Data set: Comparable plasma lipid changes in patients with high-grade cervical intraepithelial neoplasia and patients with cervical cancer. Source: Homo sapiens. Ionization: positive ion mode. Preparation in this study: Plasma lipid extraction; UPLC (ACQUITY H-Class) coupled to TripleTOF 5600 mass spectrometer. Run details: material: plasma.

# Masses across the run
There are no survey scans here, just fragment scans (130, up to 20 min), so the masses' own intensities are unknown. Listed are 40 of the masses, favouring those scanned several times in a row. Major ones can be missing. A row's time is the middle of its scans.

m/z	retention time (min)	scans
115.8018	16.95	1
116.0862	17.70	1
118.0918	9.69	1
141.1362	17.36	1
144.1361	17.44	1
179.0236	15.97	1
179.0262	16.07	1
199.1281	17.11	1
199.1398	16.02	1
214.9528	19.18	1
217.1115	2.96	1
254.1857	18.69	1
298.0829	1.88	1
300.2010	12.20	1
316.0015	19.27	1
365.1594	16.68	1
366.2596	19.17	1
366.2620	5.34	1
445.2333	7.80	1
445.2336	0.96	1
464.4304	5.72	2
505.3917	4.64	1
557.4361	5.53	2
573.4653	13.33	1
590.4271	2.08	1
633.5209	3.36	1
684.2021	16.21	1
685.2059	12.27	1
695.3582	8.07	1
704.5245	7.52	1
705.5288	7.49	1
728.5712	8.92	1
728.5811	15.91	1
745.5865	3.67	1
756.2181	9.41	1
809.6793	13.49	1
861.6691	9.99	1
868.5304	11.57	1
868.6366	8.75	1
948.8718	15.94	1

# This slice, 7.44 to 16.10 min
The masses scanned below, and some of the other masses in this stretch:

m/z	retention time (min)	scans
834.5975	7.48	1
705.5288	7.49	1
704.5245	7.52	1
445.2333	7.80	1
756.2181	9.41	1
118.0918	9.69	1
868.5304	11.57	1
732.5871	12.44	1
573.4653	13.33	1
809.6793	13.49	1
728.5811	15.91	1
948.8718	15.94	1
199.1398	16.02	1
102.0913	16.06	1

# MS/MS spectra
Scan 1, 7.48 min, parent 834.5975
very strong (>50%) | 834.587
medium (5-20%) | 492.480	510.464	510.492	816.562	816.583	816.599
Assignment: Ion formula probably C44H84NO13+. This scan alone may not settle the call. (p = 0.56).
Annotated peaks:
492.480 C32H62NO2+
510.492 C32H64NO3+
816.583 C44H82NO12+
834.587 C44H84NO13+ precursor

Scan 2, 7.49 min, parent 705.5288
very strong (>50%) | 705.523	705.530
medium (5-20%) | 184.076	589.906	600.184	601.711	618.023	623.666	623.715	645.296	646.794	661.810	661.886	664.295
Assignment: Ion formula probably C38H75NO8P+. What was isolated is the M+1 isotope of that ion.

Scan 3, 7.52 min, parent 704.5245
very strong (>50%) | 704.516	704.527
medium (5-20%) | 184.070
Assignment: Ion formula probably C38H75NO8P+. (p = 0.81)

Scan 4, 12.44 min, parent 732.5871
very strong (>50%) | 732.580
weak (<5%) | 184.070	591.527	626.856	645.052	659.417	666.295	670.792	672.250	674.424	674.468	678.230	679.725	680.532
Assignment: Ion formula probably C41H83NO7P+.

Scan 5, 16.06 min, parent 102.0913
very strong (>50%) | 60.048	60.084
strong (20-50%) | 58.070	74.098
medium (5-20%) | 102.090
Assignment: Ion formula probably C5H12NO+.

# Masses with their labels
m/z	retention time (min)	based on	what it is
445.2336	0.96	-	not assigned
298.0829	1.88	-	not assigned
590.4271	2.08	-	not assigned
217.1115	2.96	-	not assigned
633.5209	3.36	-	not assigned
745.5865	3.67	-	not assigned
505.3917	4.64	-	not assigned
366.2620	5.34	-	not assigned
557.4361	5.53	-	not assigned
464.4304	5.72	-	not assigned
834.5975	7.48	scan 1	tentatively C44H84NO13+
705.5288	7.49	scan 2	perhaps an isotope peak of C38H75NO8P+
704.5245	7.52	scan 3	tentatively C38H75NO8P+
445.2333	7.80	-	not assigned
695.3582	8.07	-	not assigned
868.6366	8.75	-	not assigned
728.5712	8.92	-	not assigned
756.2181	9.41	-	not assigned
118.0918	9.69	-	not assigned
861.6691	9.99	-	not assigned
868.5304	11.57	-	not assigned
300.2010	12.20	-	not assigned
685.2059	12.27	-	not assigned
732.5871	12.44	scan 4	tentatively C41H83NO7P+
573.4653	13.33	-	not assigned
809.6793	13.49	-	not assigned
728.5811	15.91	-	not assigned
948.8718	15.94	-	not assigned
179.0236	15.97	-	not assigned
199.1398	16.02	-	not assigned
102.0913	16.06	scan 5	tentatively C5H12NO+
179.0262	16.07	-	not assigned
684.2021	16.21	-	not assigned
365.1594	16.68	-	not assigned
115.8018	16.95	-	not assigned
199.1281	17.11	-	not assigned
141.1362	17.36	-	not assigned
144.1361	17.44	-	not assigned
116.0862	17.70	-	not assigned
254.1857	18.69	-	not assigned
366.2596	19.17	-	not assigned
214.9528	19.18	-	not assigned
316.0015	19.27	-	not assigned